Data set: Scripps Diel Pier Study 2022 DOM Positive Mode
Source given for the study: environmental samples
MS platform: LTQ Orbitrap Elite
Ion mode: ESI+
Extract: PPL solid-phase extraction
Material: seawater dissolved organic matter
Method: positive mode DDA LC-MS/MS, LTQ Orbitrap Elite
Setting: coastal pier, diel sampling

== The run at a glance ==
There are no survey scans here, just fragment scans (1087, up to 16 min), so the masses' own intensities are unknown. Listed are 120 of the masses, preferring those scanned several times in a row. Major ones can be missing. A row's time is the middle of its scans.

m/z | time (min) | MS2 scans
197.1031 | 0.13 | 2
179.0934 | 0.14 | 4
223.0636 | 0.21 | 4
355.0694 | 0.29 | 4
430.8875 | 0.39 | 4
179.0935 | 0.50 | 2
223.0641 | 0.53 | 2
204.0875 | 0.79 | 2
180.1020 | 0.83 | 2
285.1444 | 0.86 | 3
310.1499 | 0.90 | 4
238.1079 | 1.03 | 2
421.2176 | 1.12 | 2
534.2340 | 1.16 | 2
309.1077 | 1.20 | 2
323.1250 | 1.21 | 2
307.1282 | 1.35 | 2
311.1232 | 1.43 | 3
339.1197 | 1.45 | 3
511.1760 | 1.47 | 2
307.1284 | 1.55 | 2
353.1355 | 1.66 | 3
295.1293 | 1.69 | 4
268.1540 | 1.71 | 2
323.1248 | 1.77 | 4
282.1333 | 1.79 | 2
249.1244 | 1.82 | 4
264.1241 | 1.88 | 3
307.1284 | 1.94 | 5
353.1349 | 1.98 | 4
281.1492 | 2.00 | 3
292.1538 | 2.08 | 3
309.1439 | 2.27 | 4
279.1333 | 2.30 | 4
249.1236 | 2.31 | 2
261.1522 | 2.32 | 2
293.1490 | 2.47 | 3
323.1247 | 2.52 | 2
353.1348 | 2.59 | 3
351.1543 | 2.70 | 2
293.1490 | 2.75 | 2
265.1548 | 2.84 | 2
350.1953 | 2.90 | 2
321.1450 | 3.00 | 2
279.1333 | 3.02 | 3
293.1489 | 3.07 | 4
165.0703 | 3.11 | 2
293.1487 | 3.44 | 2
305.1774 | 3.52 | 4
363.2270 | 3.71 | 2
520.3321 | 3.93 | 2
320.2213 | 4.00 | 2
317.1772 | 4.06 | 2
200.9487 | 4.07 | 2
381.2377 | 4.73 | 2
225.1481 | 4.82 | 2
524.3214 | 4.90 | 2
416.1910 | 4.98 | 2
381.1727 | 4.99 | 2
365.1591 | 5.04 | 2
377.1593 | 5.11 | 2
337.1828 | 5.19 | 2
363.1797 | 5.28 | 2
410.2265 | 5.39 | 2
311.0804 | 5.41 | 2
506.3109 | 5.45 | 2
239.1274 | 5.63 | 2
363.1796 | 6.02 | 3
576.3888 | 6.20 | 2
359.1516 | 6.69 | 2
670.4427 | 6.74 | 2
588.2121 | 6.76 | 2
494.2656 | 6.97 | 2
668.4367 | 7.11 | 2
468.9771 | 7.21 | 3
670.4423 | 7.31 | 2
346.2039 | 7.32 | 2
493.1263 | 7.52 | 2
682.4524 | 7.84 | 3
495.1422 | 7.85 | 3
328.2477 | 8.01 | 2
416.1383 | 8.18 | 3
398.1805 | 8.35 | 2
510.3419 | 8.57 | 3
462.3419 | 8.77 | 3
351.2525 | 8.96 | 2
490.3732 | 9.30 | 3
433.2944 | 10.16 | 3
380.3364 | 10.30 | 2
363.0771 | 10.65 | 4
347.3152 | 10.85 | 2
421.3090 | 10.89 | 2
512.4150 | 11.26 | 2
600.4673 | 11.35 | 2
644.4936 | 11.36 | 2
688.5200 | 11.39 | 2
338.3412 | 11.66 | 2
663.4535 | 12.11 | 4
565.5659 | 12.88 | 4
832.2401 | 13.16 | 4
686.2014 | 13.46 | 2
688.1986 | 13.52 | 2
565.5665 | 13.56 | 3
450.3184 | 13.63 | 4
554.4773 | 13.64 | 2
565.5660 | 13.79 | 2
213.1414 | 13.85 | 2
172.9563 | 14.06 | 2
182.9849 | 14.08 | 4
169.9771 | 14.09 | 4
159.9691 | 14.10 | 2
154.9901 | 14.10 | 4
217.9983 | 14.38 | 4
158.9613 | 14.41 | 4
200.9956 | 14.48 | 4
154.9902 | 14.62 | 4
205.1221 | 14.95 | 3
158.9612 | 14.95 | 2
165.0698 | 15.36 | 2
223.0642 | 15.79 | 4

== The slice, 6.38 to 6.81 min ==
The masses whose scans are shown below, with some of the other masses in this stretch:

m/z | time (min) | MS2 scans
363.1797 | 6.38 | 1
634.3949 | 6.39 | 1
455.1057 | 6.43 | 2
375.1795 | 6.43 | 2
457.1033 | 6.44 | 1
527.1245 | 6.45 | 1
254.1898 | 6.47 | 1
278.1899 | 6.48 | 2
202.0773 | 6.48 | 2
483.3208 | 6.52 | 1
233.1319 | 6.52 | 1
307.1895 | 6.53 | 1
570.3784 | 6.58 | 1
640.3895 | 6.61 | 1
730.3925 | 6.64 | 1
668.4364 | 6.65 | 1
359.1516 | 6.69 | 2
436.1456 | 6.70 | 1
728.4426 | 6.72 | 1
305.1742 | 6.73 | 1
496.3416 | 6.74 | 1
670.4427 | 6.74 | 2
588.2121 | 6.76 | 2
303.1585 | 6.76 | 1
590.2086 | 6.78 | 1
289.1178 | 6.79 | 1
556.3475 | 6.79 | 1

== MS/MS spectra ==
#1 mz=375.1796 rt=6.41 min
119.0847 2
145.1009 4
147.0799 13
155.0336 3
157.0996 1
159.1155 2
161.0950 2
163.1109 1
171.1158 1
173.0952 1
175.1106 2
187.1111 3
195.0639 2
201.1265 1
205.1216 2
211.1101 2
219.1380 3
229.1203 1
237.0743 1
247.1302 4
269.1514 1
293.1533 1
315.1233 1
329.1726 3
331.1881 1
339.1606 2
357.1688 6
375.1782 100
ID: Composition C21H27O6+; not identified further.
Fragment ions:
  375.1782 = C21H27O6+ (precursor)
  357.1688 = C21H25O5+ loss of H2O
  331.1881 = C20H27O4+ loss of CO2
  329.1726 = C20H25O4+ loss of CH2O2
  293.1533 = C20H21O2+
  269.1514 = C18H21O2+
  237.0743 = C12H13O5+
  229.1203 = C15H17O2+
  211.1101 = C15H15O+
  205.1216 = C13H17O2+
  201.1265 = C14H17O+
  195.0639 = C10H11O4+
  187.1111 = C13H15O+
  175.1106 = C12H15O+
  173.0952 = C12H13O+
  171.1158 = C13H15+
  163.1109 = C11H15O+
  161.0950 = C11H13O+
  159.1155 = C12H15+
  157.0996 = C12H13+
  155.0336 = C7H7O4+
  147.0799 = C10H11O+
  145.1009 = C11H13+
  119.0847 = C9H11+

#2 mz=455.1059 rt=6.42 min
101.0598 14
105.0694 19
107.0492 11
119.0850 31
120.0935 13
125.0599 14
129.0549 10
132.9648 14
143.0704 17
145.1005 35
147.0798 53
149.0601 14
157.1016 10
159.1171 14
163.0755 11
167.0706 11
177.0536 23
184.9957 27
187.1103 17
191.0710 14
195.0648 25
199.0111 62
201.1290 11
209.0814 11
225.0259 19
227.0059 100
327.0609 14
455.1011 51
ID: Fragments with one fitting formula: 145.1005 C11H13+, 119.0850 C9H11+, 105.0694 C8H9+, 101.0598 C5H9O2+.

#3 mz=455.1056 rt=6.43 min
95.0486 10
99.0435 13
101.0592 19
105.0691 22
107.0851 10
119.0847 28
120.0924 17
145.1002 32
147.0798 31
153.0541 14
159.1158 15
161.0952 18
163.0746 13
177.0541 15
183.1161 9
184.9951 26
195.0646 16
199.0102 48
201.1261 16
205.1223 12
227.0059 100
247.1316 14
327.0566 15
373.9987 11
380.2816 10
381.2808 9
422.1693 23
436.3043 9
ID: Fragments with one fitting formula: 159.1158 C12H15+, 153.0541 C8H9O3+, 145.1002 C11H13+, 119.0847 C9H11+, 107.0851 C8H11+, 105.0691 C8H9+, 101.0592 C5H9O2+, 99.0435 C5H7O2+, 95.0486 C6H7O+. Candidate ion formulas, none certain: C15H24N2O12P+, score 0.33.

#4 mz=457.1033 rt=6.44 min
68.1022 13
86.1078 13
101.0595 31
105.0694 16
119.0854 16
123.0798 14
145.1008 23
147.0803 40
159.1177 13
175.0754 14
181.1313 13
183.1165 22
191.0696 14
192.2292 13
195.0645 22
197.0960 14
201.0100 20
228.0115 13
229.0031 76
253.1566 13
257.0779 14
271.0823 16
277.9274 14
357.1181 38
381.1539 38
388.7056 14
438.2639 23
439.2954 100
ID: Fragments with one fitting formula: 145.1008 C11H13+, 123.0798 C8H11O+, 119.0854 C9H11+, 105.0694 C8H9+, 101.0595 C5H9O2+.

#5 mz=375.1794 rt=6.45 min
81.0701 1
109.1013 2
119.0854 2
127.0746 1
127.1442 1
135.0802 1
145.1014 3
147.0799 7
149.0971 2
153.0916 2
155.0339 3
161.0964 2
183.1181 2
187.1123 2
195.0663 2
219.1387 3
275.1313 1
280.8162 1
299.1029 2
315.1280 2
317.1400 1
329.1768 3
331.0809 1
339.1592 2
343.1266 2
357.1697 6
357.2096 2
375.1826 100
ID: Fragments with one fitting formula: 135.0802 C9H11O+, 127.0746 C7H11O2+, 119.0854 C9H11+.

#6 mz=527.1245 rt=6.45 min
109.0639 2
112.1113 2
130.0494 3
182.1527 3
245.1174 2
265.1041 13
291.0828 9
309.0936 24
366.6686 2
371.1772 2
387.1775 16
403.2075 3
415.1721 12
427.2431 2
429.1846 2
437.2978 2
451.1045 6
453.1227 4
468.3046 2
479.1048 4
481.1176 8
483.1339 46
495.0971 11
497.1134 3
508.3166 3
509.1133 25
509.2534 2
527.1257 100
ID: Neutral losses: H2O to 509.1133, CH4O to 495.0971, CO2 to 483.1339, CH2O2 to 481.1176. Fragments with one fitting formula: 130.0494 C5H8NO3+, 112.1113 C7H14N+. Candidate ion formulas, none certain: C23H28ClN2O8S+, score 0.26; C24H28KN2O7S+, score 0.10.

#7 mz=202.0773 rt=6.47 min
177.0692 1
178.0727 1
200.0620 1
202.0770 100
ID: Reads as calcium adduct ion (CaC10H14N2+).

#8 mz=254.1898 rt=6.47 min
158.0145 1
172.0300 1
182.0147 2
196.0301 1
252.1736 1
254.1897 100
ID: Reads as calcium adduct ion (CaC12H28N3+).

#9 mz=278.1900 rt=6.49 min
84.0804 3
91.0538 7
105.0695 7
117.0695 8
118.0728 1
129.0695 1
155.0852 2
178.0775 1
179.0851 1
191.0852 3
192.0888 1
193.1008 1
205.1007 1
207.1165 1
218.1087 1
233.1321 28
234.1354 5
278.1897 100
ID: C20H23N, seen as [M+H]+. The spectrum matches Amitriptyline, c1cccc2c1CCc1ccccc1C2=CCCN(C)C (MSI level 2). (Benzenoids / Dibenzocycloheptenes).
Fragment ions:
  278.1897 = C20H24N+ (precursor)
  233.1321 = C18H17+ loss of C2H7N
  205.1007 = C16H13+ from *C=C1c2ccccc2CCc2ccccc21
  191.0852 = C15H11+ loss of C5H13N
  179.0851 = C14H11+ loss of C6H13N
  155.0852 = C12H11+
  117.0695 = C9H9+
  105.0695 = C8H9+
  91.0538 = C7H7+ benzyl/tropylium
  84.0804 = C5H10N+

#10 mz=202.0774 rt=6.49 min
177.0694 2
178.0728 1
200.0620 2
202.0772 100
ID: Reads as calcium adduct ion (CaC10H14N2+).

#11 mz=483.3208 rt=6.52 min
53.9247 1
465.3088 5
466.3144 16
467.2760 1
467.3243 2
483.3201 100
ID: Tentative composition C29H43N2O4+.

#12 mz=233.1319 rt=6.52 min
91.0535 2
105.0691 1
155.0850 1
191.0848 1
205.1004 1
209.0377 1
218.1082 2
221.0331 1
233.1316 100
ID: Composition C18H17+; not identified further.
Fragment ions:
  233.1316 = C18H17+ (precursor)
  218.1082 = C17H14+•
  205.1004 = C16H13+ loss of C2H4
  191.0848 = C15H11+ loss of C3H6
  155.0850 = C12H11+ loss of C6H6
  105.0691 = C8H9+
  91.0535 = C7H7+

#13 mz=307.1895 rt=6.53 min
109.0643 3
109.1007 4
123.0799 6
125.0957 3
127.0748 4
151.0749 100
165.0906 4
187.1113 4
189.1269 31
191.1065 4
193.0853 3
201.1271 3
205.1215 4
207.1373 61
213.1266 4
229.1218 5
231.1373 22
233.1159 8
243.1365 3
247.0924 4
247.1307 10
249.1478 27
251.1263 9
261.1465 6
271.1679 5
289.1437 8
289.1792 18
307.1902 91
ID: Composition C18H27O4+; not identified further.
Fragment ions:
  307.1902 = C18H27O4+ (precursor)
  289.1792 = C18H25O3+ loss of H2O
  271.1679 = C18H23O2+ loss of 2 H2O
  261.1465 = C16H21O3+ loss of C2H6O
  251.1263 = C14H19O4+ loss of C4H8
  249.1478 = C15H21O3+ loss of C3H6O
  233.1159 = C14H17O3+ loss of C4H10O
  231.1373 = C15H19O2+ loss of C3H8O2
  229.1218 = C15H17O2+
  213.1266 = C15H17O+
  207.1373 = C13H19O2+
  189.1269 = C13H17O+
  187.1113 = C13H15O+
  151.0749 = C9H11O2+
  127.0748 = C7H11O2+
  123.0799 = C8H11O+

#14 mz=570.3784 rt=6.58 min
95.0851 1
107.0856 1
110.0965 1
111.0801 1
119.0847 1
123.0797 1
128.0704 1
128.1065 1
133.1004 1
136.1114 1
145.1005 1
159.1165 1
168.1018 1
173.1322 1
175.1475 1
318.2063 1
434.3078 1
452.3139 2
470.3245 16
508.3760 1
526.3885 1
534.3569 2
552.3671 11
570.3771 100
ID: Tentative composition C34H52NO6+.
Fragment ions:
  570.3771 = C34H52NO6+ (precursor)
  552.3671 = C34H50NO5+ loss of H2O
  534.3569 = C34H48NO4+ loss of 2 H2O
  526.3885 = C33H52NO4+ loss of CO2
  508.3760 = C33H50NO3+ loss of CH2O3
  470.3245 = C29H44NO4+
  452.3139 = C29H42NO3+
  175.1475 = C13H19+
  173.1322 = C13H17+
  159.1165 = C12H15+
  136.1114 = C9H14N+
  128.1065 = C7H14NO+
  123.0797 = C8H11O+
  111.0801 = C7H11O+
  110.0965 = C7H12N+

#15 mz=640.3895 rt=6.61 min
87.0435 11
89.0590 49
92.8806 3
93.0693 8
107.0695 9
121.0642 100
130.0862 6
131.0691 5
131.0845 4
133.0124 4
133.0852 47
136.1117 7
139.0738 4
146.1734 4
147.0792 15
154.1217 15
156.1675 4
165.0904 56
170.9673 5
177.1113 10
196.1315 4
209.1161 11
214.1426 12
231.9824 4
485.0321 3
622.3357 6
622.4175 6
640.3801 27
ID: [M+NH4]+ of C30H54O13, probably OCCOCCOCCOCCOCCOCCOCCOCCOCCOCCOCCOCCOc1ccccc1. Likely class: Phenol ethers.
Candidates for C30H54O13 [M+NH4]+, with the chance of each:
  OCCOCCOCCOCCOCCOCCOCCOCCOCCOCCOCCOCCOc1ccccc1 0.72
  something else 0.28
Fragment ions:
  640.3801 = C30H58NO13+ (precursor)
  214.1426 = C11H20NO3+
  209.1161 = C12H17O3+ from *CCOCCOCCOc1ccccc1
  177.1113 = C8H17O4+ from *CCOCCOCCOCCO
  165.0904 = C10H13O2+ from *CCOCCOc1ccccc1
  154.1217 = C9H16NO+
  147.0792 = C10H11O+
  133.0852 = C6H13O3+ from *CCOCCOCCO
  131.0691 = C6H11O3+
  121.0642 = C8H9O+ from *CCOc1ccccc1
  107.0695 = C4H11O3+ from *OCCOCCO
  93.0693 = C7H9+
  89.0590 = C4H9O2+ from *CCOCCO
  87.0435 = C4H7O2+

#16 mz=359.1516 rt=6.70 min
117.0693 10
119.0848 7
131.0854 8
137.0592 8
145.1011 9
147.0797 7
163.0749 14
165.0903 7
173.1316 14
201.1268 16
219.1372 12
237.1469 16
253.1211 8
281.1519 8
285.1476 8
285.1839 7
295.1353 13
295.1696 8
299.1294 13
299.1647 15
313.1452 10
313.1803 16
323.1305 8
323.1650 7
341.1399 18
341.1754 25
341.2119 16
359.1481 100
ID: Neutral losses: H2O to 341.1399, CH2O2 to 313.1452, C2H4O2 to 299.1294, CH2O2 + H2O to 295.1353. Fragments with one fitting formula: 173.1316 C13H17+, 165.0903 C10H13O2+, 145.1011 C11H13+, 137.0592 C8H9O2+, 131.0854 C10H11+, 119.0848 C9H11+, 117.0693 C9H9+.

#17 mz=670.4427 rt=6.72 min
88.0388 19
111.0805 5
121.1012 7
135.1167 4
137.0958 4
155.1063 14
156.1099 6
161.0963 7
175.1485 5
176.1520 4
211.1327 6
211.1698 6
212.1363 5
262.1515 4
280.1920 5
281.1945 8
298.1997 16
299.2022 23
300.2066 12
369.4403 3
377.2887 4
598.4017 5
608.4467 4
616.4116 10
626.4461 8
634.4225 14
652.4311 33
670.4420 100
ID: Tentative composition C36H62NO10+. What was isolated is the M+2 isotope of that ion.

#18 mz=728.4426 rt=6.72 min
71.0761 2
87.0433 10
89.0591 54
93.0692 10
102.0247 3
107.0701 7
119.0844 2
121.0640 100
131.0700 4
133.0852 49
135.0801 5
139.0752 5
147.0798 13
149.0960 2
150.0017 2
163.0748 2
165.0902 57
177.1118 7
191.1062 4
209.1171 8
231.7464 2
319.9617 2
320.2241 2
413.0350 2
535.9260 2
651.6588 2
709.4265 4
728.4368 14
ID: [M+NH4]+ of C34H62O15; best candidate, uncertain: OCCOCCOCCOCCOCCOCCOCCOCCOCCOCCOCCOCCOCCOCCOc1ccccc1. Likely class: Phenol ethers.
Candidates for C34H62O15 [M+NH4]+, with the chance of each:
  OCCOCCOCCOCCOCCOCCOCCOCCOCCOCCOCCOCCOCCOCCOc1ccccc1 0.62
  something else 0.38
Fragment ions:
  728.4368 = C34H66NO15+ (precursor)
  209.1171 = C12H17O3+
  177.1118 = C8H17O4+
  165.0902 = C10H13O2+
  147.0798 = C10H11O+
  139.0752 = C8H11O2+
  135.0801 = C9H11O+
  133.0852 = C6H13O3+
  131.0700 = C6H11O3+
  121.0640 = C8H9O+
  107.0701 = C4H11O3+
  93.0692 = C7H9+
  89.0591 = C4H9O2+
  87.0433 = C4H7O2+

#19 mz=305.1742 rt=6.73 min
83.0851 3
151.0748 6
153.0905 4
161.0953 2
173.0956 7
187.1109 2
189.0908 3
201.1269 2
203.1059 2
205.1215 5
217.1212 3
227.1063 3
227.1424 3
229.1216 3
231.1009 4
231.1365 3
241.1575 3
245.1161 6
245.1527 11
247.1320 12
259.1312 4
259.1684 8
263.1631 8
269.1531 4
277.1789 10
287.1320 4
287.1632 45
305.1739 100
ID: Composition C18H25O4+; not identified further.
Fragment ions:
  305.1739 = C18H25O4+ (precursor)
  287.1632 = C18H23O3+ loss of H2O
  277.1789 = C17H25O3+ loss of CO
  269.1531 = C18H21O2+ loss of 2 H2O
  263.1631 = C16H23O3+ loss of C2H2O
  259.1684 = C17H23O2+ loss of CH2O2
  259.1312 = C16H19O3+ loss of C2H6O
  247.1320 = C15H19O3+ loss of C3H6O
  245.1527 = C16H21O2+ loss of C2H4O2
  245.1161 = C15H17O3+ loss of C3H8O
  241.1575 = C17H21O+ loss of CH2O2 + H2O
  231.1365 = C15H19O2+ loss of C3H6O2
  231.1009 = C14H15O3+ loss of C4H10O
  229.1216 = C15H17O2+ loss of C3H8O2
  227.1424 = C16H19O+ loss of C2H6O3
  227.1063 = C15H15O2+
  217.1212 = C14H17O2+ loss of C4H8O2
  205.1215 = C13H17O2+
  203.1059 = C13H15O2+
  201.1269 = C14H17O+
  189.0908 = C12H13O2+
  187.1109 = C13H15O+
  173.0956 = C12H13O+
  161.0953 = C11H13O+
  153.0905 = C9H13O2+
  151.0748 = C9H11O2+
  83.0851 = C6H11+

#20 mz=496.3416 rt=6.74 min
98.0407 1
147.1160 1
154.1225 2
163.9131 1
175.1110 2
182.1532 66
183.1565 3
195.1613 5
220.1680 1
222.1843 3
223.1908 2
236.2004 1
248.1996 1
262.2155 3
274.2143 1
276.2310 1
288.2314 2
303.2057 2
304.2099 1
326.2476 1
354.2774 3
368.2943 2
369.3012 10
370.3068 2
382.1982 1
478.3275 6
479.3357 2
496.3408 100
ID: Level 4: C31H46NO4+.
Fragment ions:
  496.3408 = C31H46NO4+ (precursor)
  369.3012 = C25H39NO+•
  354.2774 = C24H36NO+
  262.2155 = C17H28NO+
  222.1843 = C14H24NO+
  182.1532 = C11H20NO+

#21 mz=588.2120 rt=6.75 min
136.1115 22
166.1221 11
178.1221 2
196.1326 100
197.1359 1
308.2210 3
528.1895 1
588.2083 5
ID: Candidate ion formulas, none certain: C22H38NO17+, score 0.89. Under C22H38NO17+: peaks explained: 196.1326 C11H18NO2+, 166.1221 C10H16NO+, 136.1115 C9H14N+.

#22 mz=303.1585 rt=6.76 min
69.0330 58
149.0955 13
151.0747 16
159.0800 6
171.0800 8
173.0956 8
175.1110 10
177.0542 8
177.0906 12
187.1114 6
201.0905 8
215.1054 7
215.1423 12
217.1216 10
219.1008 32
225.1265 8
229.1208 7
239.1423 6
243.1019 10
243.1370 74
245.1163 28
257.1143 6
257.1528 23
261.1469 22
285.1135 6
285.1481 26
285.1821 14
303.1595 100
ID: Composition C18H23O4+; not identified further.
Fragment ions:
  303.1595 = C18H23O4+ (precursor)
  285.1481 = C18H21O3+ loss of H2O
  261.1469 = C16H21O3+ loss of C2H2O
  257.1528 = C17H21O2+ loss of CH2O2
  245.1163 = C15H17O3+ loss of C3H6O
  243.1370 = C16H19O2+ loss of C2H4O2
  239.1423 = C17H19O+ loss of CH2O2 + H2O
  229.1208 = C15H17O2+ loss of C3H6O2
  225.1265 = C16H17O+ loss of C2H6O3
  219.1008 = C13H15O3+ loss of C5H8O
  217.1216 = C14H17O2+ loss of C4H6O2
  215.1423 = C15H19O+ loss of C3H4O3
  215.1054 = C14H15O2+ loss of C4H8O2
  201.0905 = C13H13O2+
  187.1114 = C13H15O+
  177.0906 = C11H13O2+
  177.0542 = C10H9O3+
  175.1110 = C12H15O+
  173.0956 = C12H13O+
  171.0800 = C12H11O+
  159.0800 = C11H11O+
  151.0747 = C9H11O2+
  149.0955 = C10H13O+
  69.0330 = C4H5O+

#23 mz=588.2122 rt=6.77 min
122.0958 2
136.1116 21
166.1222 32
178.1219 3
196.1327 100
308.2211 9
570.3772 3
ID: Precursor ion composition C22H38NO17+; no structure assigned.
Fragment ions:
  308.2211 = C18H30NO3+
  196.1327 = C11H18NO2+
  166.1222 = C10H16NO+
  136.1116 = C9H14N+

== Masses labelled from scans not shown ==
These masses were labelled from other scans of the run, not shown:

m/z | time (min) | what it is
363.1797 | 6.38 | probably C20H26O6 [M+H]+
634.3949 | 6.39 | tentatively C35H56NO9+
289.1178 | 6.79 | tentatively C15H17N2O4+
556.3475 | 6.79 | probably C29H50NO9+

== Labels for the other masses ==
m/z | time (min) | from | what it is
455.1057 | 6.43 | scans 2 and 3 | unlabelled
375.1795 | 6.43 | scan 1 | C21H27O6+
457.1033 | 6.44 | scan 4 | unlabelled
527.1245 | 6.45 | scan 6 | unlabelled
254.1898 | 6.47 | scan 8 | probably a calcium adduct ion
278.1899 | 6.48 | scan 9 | putatively Amitriptyline, C20H23N [M+H]+
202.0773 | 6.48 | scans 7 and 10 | probably a calcium adduct ion
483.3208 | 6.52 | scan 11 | tentatively C29H43N2O4+
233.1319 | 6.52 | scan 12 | C18H17+
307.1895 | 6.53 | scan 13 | C18H27O4+
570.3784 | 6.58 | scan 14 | tentatively C34H52NO6+
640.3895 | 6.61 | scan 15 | likely OCCOCCOCCOCCOCCOCCOCCOCCOCCOCCOCCOCCOc1ccccc1, C30H54O13 [M+NH4]+, usually a lab contaminant
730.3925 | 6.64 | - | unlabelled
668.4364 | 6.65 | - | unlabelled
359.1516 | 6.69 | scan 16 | unlabelled
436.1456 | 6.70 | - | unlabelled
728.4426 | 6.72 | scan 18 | tentatively OCCOCCOCCOCCOCCOCCOCCOCCOCCOCCOCCOCCOCCOCCOc1ccccc1, C34H62O15 [M+NH4]+, usually a lab contaminant
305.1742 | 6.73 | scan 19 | C18H25O4+
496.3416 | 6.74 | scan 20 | C31H46NO4+
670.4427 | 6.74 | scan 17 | perhaps an isotope peak of C36H62NO10+
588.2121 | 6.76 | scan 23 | C22H38NO17+
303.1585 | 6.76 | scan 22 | C18H23O4+
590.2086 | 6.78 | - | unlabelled